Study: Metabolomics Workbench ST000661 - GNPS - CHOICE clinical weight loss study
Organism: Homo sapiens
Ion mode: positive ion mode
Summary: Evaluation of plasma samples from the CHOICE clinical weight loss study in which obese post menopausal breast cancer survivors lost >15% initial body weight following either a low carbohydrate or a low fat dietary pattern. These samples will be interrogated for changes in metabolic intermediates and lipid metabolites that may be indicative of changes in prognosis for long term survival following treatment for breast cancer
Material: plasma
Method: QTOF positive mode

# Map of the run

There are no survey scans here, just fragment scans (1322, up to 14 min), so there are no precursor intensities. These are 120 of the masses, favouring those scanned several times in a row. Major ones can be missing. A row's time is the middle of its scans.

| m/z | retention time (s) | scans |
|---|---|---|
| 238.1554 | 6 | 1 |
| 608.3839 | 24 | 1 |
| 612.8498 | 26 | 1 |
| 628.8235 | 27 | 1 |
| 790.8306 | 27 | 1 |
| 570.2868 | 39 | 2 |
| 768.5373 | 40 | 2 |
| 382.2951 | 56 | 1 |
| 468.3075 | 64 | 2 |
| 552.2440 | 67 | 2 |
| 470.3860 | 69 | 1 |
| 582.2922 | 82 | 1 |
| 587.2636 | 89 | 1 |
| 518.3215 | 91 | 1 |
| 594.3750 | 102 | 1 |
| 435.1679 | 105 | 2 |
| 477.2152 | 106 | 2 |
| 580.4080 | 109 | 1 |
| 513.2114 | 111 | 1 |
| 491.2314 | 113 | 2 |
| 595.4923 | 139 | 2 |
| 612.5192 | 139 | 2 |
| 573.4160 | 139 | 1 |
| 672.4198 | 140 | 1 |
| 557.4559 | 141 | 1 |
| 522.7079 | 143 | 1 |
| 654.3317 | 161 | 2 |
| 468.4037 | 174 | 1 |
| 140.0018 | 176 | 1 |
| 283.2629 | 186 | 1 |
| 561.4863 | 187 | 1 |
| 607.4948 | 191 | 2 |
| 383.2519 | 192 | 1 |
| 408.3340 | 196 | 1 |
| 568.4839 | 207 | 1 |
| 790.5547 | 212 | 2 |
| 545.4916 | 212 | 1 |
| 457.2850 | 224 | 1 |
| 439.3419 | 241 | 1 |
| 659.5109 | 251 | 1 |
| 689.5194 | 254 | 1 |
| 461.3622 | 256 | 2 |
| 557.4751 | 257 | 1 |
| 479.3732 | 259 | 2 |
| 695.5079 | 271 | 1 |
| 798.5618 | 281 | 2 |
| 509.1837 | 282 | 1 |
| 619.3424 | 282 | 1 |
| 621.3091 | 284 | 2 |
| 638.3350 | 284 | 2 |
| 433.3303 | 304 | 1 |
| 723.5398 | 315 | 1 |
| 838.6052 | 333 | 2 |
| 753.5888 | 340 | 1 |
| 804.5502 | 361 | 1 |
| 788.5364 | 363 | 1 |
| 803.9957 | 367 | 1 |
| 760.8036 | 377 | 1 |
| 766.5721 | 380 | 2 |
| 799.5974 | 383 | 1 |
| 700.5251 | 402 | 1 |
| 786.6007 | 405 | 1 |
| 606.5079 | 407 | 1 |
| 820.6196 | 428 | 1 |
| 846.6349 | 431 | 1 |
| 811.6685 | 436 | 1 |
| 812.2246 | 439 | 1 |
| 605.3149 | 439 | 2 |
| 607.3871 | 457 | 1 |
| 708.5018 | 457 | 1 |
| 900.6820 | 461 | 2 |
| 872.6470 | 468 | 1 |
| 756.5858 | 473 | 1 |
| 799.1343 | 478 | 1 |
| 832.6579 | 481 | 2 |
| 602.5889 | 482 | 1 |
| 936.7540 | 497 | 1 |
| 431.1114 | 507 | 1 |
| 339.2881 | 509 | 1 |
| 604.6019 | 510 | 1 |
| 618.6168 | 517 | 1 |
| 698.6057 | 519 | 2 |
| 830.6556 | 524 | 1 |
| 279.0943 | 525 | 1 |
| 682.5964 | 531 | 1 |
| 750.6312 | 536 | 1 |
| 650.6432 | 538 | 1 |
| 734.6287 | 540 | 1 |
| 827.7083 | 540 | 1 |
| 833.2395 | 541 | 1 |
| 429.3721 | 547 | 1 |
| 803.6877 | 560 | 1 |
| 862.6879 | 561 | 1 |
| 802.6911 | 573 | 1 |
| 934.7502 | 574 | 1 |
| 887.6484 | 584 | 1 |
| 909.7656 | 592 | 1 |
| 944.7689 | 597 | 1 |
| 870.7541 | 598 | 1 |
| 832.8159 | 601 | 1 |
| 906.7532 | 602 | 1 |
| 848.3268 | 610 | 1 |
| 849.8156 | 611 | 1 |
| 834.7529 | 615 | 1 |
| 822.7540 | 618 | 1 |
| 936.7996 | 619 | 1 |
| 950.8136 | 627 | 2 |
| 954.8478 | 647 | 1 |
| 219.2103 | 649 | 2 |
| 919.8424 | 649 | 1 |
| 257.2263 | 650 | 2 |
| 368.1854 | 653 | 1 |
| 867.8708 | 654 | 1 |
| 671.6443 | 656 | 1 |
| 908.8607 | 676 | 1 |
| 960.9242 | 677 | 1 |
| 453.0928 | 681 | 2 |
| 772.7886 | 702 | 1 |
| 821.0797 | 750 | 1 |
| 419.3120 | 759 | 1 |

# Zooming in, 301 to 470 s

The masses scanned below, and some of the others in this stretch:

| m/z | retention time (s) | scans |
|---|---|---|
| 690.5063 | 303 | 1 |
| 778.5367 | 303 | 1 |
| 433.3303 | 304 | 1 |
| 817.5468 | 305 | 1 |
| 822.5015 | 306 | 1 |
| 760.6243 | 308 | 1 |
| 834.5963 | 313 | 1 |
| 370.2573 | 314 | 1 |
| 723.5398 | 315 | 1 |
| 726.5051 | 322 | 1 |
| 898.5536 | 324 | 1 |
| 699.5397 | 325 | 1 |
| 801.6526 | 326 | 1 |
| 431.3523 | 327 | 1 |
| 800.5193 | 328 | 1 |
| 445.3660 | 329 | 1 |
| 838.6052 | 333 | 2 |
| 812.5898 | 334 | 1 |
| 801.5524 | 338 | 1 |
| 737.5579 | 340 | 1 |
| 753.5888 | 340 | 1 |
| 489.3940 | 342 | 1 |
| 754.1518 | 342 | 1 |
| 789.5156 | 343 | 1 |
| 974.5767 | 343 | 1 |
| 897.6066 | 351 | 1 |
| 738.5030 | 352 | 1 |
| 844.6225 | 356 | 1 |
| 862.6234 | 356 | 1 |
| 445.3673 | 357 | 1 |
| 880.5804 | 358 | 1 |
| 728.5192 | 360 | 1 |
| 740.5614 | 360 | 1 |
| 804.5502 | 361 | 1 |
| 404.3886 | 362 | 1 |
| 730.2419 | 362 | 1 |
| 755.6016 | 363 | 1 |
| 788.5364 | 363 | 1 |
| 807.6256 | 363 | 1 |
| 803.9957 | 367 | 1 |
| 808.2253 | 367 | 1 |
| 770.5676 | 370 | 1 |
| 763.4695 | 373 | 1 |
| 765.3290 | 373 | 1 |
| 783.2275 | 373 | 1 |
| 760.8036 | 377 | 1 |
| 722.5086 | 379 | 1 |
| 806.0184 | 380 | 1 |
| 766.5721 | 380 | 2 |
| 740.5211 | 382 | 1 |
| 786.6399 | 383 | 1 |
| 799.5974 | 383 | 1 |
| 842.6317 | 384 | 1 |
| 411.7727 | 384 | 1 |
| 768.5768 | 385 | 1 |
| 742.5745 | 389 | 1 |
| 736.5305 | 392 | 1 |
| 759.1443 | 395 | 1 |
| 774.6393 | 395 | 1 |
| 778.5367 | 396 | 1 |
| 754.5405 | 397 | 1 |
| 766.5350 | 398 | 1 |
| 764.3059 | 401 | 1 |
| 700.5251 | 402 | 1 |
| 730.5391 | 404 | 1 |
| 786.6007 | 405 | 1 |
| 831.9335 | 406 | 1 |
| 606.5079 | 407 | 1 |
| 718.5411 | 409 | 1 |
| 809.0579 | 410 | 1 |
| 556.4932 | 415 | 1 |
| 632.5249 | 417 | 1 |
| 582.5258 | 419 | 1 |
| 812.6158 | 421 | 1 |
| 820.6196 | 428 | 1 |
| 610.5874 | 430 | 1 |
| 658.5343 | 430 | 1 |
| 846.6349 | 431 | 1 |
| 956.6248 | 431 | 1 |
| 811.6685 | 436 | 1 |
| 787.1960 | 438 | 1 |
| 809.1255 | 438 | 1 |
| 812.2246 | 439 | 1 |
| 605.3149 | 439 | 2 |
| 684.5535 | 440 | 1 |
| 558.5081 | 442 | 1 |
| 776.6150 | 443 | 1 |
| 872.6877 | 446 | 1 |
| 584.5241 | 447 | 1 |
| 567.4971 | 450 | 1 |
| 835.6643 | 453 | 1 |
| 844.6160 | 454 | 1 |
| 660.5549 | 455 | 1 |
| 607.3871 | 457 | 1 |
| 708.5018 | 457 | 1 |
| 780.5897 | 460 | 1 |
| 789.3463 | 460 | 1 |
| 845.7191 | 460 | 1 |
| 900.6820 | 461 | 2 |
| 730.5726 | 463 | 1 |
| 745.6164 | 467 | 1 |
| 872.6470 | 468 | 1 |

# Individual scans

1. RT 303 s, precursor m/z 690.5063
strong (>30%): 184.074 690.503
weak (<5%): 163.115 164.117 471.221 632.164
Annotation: phosphatidylcholine; PC 29:1; C37H72NO8P; [M+H]+.
Peak assignments:
  690.503 = C37H73NO8P+ precursor
  184.074 = C5H15NO4P+

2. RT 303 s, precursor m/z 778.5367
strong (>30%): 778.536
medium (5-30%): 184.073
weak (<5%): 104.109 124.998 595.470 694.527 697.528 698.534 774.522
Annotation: PC 36:6, C44H76NO8P, [M+H]+; phosphatidylcholine by its class-specific fragments.
Peak assignments:
  778.536 = C44H77NO8P+ precursor
  595.470 = C32H68O7P+
  184.073 = C5H15NO4P+

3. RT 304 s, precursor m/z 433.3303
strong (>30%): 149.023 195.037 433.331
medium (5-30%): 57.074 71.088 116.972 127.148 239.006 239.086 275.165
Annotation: Ion formula C27H45O4+; adduct and structure open. A better scan would help confirm this.

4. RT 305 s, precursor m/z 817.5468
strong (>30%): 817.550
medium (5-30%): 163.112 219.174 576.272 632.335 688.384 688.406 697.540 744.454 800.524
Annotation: Tentative composition C46H78N2O8P+. This ion alone may not settle the call.

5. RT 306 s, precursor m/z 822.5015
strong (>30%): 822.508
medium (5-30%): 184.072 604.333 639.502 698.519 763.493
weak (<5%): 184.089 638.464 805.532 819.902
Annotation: Appears at about the same time as scan 2, and together they fit one molecule, C44H76NO8P, as [M+H]+ there and [M+2Na-H]+ here. Without that clue: Tentative composition C46H74NNaO8P+. This ion alone may not settle the call.
Peak assignments:
  822.508 = C46H74NNaO8P+ precursor
  604.333 = C35H50NaO5P+•

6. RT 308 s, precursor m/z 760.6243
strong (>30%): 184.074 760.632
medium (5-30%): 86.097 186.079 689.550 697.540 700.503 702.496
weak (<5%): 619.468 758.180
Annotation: [M+H]+ of PC O-35:1, C43H86NO7P (rule-based lipid annotation).
Peak assignments:
  760.632 = C43H87NO7P+ precursor
  689.550 = C39H78O7P+
  619.468 = C34H68O7P+
  184.074 = C5H15NO4P+
  86.097 = C5H12N+

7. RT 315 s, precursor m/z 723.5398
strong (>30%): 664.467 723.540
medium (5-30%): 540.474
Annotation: Tentatively the lipid SM 34:2;O2 (C39H77N2O6P, [M+Na]+).
Peak assignments:
  723.540 = C39H77N2NaO6P+ precursor
  664.467 = C36H68NNaO6P+
  540.474 = C34H63NNaO2+

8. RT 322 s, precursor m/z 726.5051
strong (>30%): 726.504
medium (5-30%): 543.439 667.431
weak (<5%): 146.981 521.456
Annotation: Lipid PC 30:1 (C38H74NO8P, [M+Na]+); chains and positions are not fixed.
Peak assignments:
  726.504 = C38H74NNaO8P+ precursor
  667.431 = C35H65NaO8P+
  543.439 = C33H60NaO4+
  146.981 = C2H5NaO4P+

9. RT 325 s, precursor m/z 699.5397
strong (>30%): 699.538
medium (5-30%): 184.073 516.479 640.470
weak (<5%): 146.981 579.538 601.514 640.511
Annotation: Formula candidates: C37H77N2NaO6P+ 0.44. Precursor loses C3H9N to 640.470.

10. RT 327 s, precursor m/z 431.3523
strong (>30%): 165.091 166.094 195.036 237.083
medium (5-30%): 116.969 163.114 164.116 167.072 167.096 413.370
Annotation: Tentative composition C28H47O3+. A better scan would help confirm this.

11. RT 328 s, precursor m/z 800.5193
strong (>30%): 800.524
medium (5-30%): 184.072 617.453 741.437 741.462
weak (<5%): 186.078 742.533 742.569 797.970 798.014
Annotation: Likely formula C44H76NO8P ([M+Na]+, ion C44H76NNaO8P+).

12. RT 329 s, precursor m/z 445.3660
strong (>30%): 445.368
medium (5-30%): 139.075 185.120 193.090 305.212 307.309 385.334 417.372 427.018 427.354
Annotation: Ion formula C29H49O3+; adduct and structure open. A better scan would help confirm this.

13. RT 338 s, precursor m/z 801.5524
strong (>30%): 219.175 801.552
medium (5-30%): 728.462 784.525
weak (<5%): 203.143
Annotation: Tentatively Irganox 3114, CC(C)(C)c1cc(Cn2c(=O)n(Cc3cc(C(C)(C)C)c(O)c(C(C)(C)C)c3)c(=O)n(Cc3cc(C(C)(C)C)c(O)c(C(C)(C)C)c3)c2=O)cc(C(C)(C)C)c1O (C48H69N3O6, [M+NH4]+). Class: Benzene and substituted derivatives.
Structure candidates for C48H69N3O6 [M+NH4]+, most likely first:
  Irganox 3114, CC(C)(C)c1cc(Cn2c(=O)n(Cc3cc(C(C)(C)C)c(O)c(C(C)(C)C)c3)c(=O)n(Cc3cc(C(C)(C)C)c(O)c(C(C)(C)C)c3)c2=O)cc(C(C)(C)C)c1O (0.66)
  none of these (0.34)
Peak assignments:
  801.552 = C48H73N4O6+ precursor
  784.525 = C48H70N3O6+
  728.462 = C44H62N3O6+
  219.175 = C15H23O+
  203.143 = C14H19O+

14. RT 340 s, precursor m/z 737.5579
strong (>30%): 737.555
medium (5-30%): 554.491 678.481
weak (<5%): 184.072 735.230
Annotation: Ion formula C40H79N2NaO6P+; adduct and structure open.

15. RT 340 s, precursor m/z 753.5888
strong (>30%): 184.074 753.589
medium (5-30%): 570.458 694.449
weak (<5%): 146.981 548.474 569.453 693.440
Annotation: Likely formula C43H81N2O6P ([M+H]+, ion C43H82N2O6P+).
Peak assignments:
  753.589 = C43H82N2O6P+ precursor
  184.074 = C5H15NO4P+

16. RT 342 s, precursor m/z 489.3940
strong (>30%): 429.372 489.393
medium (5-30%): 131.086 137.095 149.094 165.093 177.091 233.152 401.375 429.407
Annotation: Ion formula C31H53O4+; adduct and structure open. Class: Prenol lipids. A better scan would help confirm this.
Peak assignments:
  489.393 = C31H53O4+ precursor
  429.372 = C29H49O2+
  177.091 = C11H13O2+
  131.086 = C10H11+

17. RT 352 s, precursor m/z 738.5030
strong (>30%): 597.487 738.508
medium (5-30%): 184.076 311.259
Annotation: Ion formula C41H73NO8P+; adduct and structure open.

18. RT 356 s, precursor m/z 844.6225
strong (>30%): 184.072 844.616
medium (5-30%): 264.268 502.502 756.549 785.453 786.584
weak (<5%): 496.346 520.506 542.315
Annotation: ether phosphatidylcholine; PC O-42:8; C50H86NO7P; [M+H]+.
Peak assignments:
  844.616 = C50H87NO7P+ precursor
  786.584 = C47H81NO6P+
  756.549 = C49H75NO3P+
  496.346 = C31H46NO4+
  264.268 = C18H34N+

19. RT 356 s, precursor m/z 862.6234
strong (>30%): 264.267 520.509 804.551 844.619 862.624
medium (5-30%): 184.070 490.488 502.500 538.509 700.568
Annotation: Tentatively the lipid Hex2Cer 34:1;O2 (C46H87NO13, [M+H]+).
Peak assignments:
  862.624 = C46H88NO13+ precursor
  844.619 = C46H86NO12+
  804.551 = C42H78NO13+
  520.509 = C34H66NO2+
  502.500 = C34H64NO+

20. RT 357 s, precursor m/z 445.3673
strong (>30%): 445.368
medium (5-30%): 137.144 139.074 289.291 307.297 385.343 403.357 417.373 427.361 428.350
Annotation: Tentative composition C29H49O3+.

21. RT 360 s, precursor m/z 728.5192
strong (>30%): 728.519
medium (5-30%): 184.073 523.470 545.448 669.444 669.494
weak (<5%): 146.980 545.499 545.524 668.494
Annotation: Tentative composition C38H76NNaO8P+. Class: Glycerophospholipids. A better scan would help confirm this.
Peak assignments:
  728.519 = C38H76NNaO8P+ precursor
  523.470 = C31H64NaO4+

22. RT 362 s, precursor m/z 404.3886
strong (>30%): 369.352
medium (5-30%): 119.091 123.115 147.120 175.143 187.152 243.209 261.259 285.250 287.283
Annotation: Ion formula C27H50NO+; adduct and structure open.
Peak assignments:
  369.352 = C27H45+
  261.259 = C19H33+

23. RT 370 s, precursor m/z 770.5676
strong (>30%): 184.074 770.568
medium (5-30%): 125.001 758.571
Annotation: Ion formula C43H81NO8P+; adduct and structure open. Class: Glycerophospholipids.
Peak assignments:
  770.568 = C43H81NO8P+ precursor
  184.074 = C5H15NO4P+
  125.001 = C2H6O4P+

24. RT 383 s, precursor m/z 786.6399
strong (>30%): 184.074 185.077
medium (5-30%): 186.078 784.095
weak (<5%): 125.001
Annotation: The ion is best explained as C45H89NO7P+.
Peak assignments:
  184.074 = C5H15NO4P+
  125.001 = C2H6O4P+

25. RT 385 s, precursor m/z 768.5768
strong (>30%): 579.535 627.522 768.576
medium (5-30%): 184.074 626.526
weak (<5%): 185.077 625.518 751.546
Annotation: Ion formula C40H83NO10P+; adduct and structure open. Class: Glycerophospholipids.
Peak assignments:
  768.576 = C40H83NO10P+ precursor
  627.522 = C37H71O7+
  626.526 = C37H73NO4P+
  625.518 = C34H74O7P+
  579.535 = C37H71O4+
  184.074 = C5H15NO4P+

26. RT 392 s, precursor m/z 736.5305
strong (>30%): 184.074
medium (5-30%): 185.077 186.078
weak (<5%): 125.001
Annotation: Lipid: PC O-34:6 (C42H74NO7P, [M+H]+).
Peak assignments:
  184.074 = C5H15NO4P+

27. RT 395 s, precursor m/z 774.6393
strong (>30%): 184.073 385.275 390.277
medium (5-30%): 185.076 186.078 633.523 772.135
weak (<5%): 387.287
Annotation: Level 3: PC O-36:1 | C44H88NO7P | [M+H]+.
Peak assignments:
  633.523 = C36H74O6P+
  390.277 = C20H41NO4P+
  385.275 = C25H37O3+
  184.073 = C5H15NO4P+

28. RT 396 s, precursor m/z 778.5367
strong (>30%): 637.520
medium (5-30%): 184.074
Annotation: Ion formula C44H77NO8P+; adduct and structure open. Class: Glycerophospholipids.
Peak assignments:
  637.520 = C42H69O4+
  184.074 = C5H15NO4P+

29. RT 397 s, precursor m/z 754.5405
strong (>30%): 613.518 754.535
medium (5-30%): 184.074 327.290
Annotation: Ion formula C42H77NO8P+; adduct and structure open. Class: Glycerophospholipids.
Peak assignments:
  754.535 = C42H77NO8P+ precursor
  613.518 = C40H69O4+
  327.290 = C20H39O3+
  184.074 = C5H15NO4P+

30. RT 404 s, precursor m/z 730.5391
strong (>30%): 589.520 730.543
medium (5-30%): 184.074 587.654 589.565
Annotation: Ion formula C40H77NO8P+; adduct and structure open. Class: Glycerophospholipids.
Peak assignments:
  730.543 = C40H77NO8P+ precursor
  589.520 = C38H69O4+
  184.074 = C5H15NO4P+

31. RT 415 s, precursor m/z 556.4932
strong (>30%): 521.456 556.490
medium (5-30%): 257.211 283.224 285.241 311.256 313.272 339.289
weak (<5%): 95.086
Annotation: Likely formula C33H62O5 ([M+NH4]+, ion C33H66NO5+). Class: Glycerolipids.
Peak assignments:
  556.490 = C33H66NO5+ precursor
  521.456 = C33H61O4+
  339.289 = C21H39O3+
  257.211 = C15H29O3+
  95.086 = C7H11+

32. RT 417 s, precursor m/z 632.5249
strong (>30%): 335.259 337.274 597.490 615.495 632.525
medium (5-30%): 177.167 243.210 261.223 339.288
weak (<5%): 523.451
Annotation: Likely formula C39H66O5 ([M+NH4]+, ion C39H70NO5+). Class: Glycerolipids.
Peak assignments:
  632.525 = C39H70NO5+ precursor
  597.490 = C39H65O4+
  523.451 = C36H59O2+
  337.274 = C21H37O3+
  335.259 = C21H35O3+
  261.223 = C18H29O+

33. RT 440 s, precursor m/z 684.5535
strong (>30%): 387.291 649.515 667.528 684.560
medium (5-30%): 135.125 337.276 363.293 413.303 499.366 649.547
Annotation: Ion formula C43H74NO5+; adduct and structure open. Class: Glycerolipids.
Peak assignments:
  684.560 = C43H74NO5+ precursor
  667.528 = C43H71O5+
  499.366 = C31H49NO4+•
  387.291 = C25H39O3+
  363.293 = C26H37N+•
  337.276 = C21H37O3+

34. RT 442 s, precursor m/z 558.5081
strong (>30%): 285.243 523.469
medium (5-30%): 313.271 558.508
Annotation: Tentative composition C33H68NO5+. This ion alone may not settle the call.

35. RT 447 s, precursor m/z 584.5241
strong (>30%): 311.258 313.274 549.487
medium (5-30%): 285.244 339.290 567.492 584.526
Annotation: Fragments are those of a diacylglycerol. Mass fits DG 32:1, C35H66O5, as [M+NH4]+.
Peak assignments:
  584.526 = C35H70NO5+ precursor
  549.487 = C35H65O4+
  339.290 = C21H39O3+
  313.274 = C19H37O3+
  311.258 = C19H35O3+
  285.244 = C17H33O3+

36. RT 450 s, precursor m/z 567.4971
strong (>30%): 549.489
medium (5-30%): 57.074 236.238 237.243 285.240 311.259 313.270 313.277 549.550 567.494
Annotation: Elutes with scan 35, and together they fit one molecule, C35H66O5, as [M+NH4]+ there and [M+H]+ here. That would make the ion C35H67O5+.
Peak assignments:
  567.494 = C35H67O5+ precursor
  549.489 = C35H65O4+
  311.259 = C19H35O3+

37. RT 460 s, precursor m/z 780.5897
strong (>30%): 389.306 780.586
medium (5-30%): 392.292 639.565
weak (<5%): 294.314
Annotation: PE O-40:5, C45H82NO7P, [M+H]+ (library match). Compound class: ether phosphatidylethanolamine.
Peak assignments:
  780.586 = C45H83NO7P+ precursor
  392.292 = C20H43NO4P+
  389.306 = C25H41O3+

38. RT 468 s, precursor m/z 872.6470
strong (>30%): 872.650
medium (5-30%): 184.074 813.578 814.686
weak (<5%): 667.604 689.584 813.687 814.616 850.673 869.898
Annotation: Lipid PC O-42:5 (C50H92NO7P, [M+Na]+); chains and positions are not fixed.
Peak assignments:
  872.650 = C50H92NNaO7P+ precursor
  813.578 = C47H83NaO7P+

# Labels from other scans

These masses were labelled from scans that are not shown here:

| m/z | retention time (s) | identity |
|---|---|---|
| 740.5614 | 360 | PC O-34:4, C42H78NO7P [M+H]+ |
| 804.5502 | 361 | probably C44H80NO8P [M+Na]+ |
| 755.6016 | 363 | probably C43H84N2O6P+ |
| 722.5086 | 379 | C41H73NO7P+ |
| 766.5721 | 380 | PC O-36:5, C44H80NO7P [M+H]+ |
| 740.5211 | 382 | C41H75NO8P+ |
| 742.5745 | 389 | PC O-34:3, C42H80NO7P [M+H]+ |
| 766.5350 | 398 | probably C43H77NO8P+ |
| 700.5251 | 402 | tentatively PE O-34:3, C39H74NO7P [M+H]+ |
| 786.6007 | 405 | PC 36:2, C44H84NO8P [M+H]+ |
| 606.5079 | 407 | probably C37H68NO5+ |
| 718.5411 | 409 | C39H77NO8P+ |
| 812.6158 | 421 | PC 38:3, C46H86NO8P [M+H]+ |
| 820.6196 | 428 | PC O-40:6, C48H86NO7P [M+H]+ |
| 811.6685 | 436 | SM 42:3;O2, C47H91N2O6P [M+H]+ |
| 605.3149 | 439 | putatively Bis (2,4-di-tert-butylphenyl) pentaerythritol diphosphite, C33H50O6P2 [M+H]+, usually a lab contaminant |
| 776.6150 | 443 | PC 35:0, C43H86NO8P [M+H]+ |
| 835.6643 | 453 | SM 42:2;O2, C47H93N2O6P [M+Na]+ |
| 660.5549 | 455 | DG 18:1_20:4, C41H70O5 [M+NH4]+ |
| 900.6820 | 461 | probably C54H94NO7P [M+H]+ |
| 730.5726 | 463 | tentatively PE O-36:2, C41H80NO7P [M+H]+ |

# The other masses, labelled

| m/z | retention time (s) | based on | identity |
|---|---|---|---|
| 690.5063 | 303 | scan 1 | PC 29:1, C37H72NO8P [M+H]+ |
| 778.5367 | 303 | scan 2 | PC 36:6, C44H76NO8P [M+H]+ |
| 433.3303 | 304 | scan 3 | probably C27H45O4+ |
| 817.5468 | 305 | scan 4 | tentatively C46H78N2O8P+ |
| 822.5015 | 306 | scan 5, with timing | tentatively C46H74NNaO8P+, though it may just be [M+2Na-H]+ of the molecule that gives 778.5367 (PC 36:6) |
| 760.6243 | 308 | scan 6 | PC O-35:1, C43H86NO7P [M+H]+ |
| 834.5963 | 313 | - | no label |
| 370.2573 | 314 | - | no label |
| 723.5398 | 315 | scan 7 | tentatively SM 34:2;O2, C39H77N2O6P [M+Na]+ |
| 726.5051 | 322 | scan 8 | PC 30:1, C38H74NO8P [M+Na]+ |
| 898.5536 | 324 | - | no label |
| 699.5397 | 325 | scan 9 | no label |
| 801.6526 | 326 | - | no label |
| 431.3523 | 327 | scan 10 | tentatively C28H47O3+ |
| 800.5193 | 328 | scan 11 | probably C44H76NO8P [M+Na]+ |
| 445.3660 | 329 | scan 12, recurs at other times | probably C29H49O3+ (perhaps background, or a peak's tail) |
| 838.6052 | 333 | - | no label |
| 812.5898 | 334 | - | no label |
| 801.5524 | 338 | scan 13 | tentatively Irganox 3114, C48H69N3O6 [M+NH4]+, usually a lab contaminant |
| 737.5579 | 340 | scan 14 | probably C40H79N2NaO6P+ |
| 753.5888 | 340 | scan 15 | probably C43H81N2O6P [M+H]+ |
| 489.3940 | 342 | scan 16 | probably C31H53O4+ |
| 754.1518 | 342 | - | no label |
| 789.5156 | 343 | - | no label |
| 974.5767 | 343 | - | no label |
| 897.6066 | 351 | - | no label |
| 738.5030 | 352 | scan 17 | probably C41H73NO8P+ |
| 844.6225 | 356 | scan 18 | PC O-42:8, C50H86NO7P [M+H]+ |
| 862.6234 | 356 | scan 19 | tentatively Hex2Cer 34:1;O2, C46H87NO13 [M+H]+ |
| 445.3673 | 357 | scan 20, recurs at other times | tentatively C29H49O3+ (perhaps background, or a peak's tail) |
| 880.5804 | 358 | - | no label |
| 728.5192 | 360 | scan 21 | tentatively C38H76NNaO8P+ |
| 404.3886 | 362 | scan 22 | C27H50NO+ |
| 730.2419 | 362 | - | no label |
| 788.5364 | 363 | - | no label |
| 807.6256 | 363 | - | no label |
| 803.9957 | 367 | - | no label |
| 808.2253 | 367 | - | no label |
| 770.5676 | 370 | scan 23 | C43H81NO8P+ |
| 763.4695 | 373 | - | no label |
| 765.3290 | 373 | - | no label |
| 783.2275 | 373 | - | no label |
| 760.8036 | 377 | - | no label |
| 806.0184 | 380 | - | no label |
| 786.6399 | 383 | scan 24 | C45H89NO7P+ |
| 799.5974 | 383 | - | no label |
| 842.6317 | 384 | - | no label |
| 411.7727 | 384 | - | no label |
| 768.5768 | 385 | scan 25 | C40H83NO10P+ |
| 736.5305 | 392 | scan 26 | PC O-34:6, C42H74NO7P [M+H]+ |
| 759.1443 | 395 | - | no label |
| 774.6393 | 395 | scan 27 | PC O-36:1, C44H88NO7P [M+H]+ |
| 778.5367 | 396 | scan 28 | C44H77NO8P+ |
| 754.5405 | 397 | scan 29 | C42H77NO8P+ |
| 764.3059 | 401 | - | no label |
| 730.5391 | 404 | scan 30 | C40H77NO8P+ |
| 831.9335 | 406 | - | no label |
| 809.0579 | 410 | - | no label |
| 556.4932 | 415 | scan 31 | probably C33H62O5 [M+NH4]+ |
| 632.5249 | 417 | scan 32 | probably C39H66O5 [M+NH4]+ |
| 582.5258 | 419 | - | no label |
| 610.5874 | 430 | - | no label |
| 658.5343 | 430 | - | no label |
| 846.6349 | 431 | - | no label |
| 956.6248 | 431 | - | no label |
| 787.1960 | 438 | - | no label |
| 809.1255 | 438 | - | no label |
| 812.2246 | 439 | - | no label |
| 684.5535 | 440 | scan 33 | C43H74NO5+ |
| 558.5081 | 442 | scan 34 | tentatively C33H68NO5+ |
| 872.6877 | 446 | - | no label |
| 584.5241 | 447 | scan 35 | DG 32:1, C35H66O5 [M+NH4]+ |
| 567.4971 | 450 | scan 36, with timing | probably [M+H]+ of the molecule that gives 584.5241 (DG 32:1) |
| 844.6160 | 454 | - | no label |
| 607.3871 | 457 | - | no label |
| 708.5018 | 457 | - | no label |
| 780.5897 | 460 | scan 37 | putatively PE O-40:5, C45H82NO7P [M+H]+ |
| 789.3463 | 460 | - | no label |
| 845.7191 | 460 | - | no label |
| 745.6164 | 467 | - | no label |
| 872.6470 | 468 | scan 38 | PC O-42:5, C50H92NO7P [M+Na]+ |

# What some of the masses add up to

- At 447 s, 2 masses probably come from one molecule, DG 32:1 (C35H66O5): 584.5241 [M+NH4]+ and 567.4971 [M+H]+.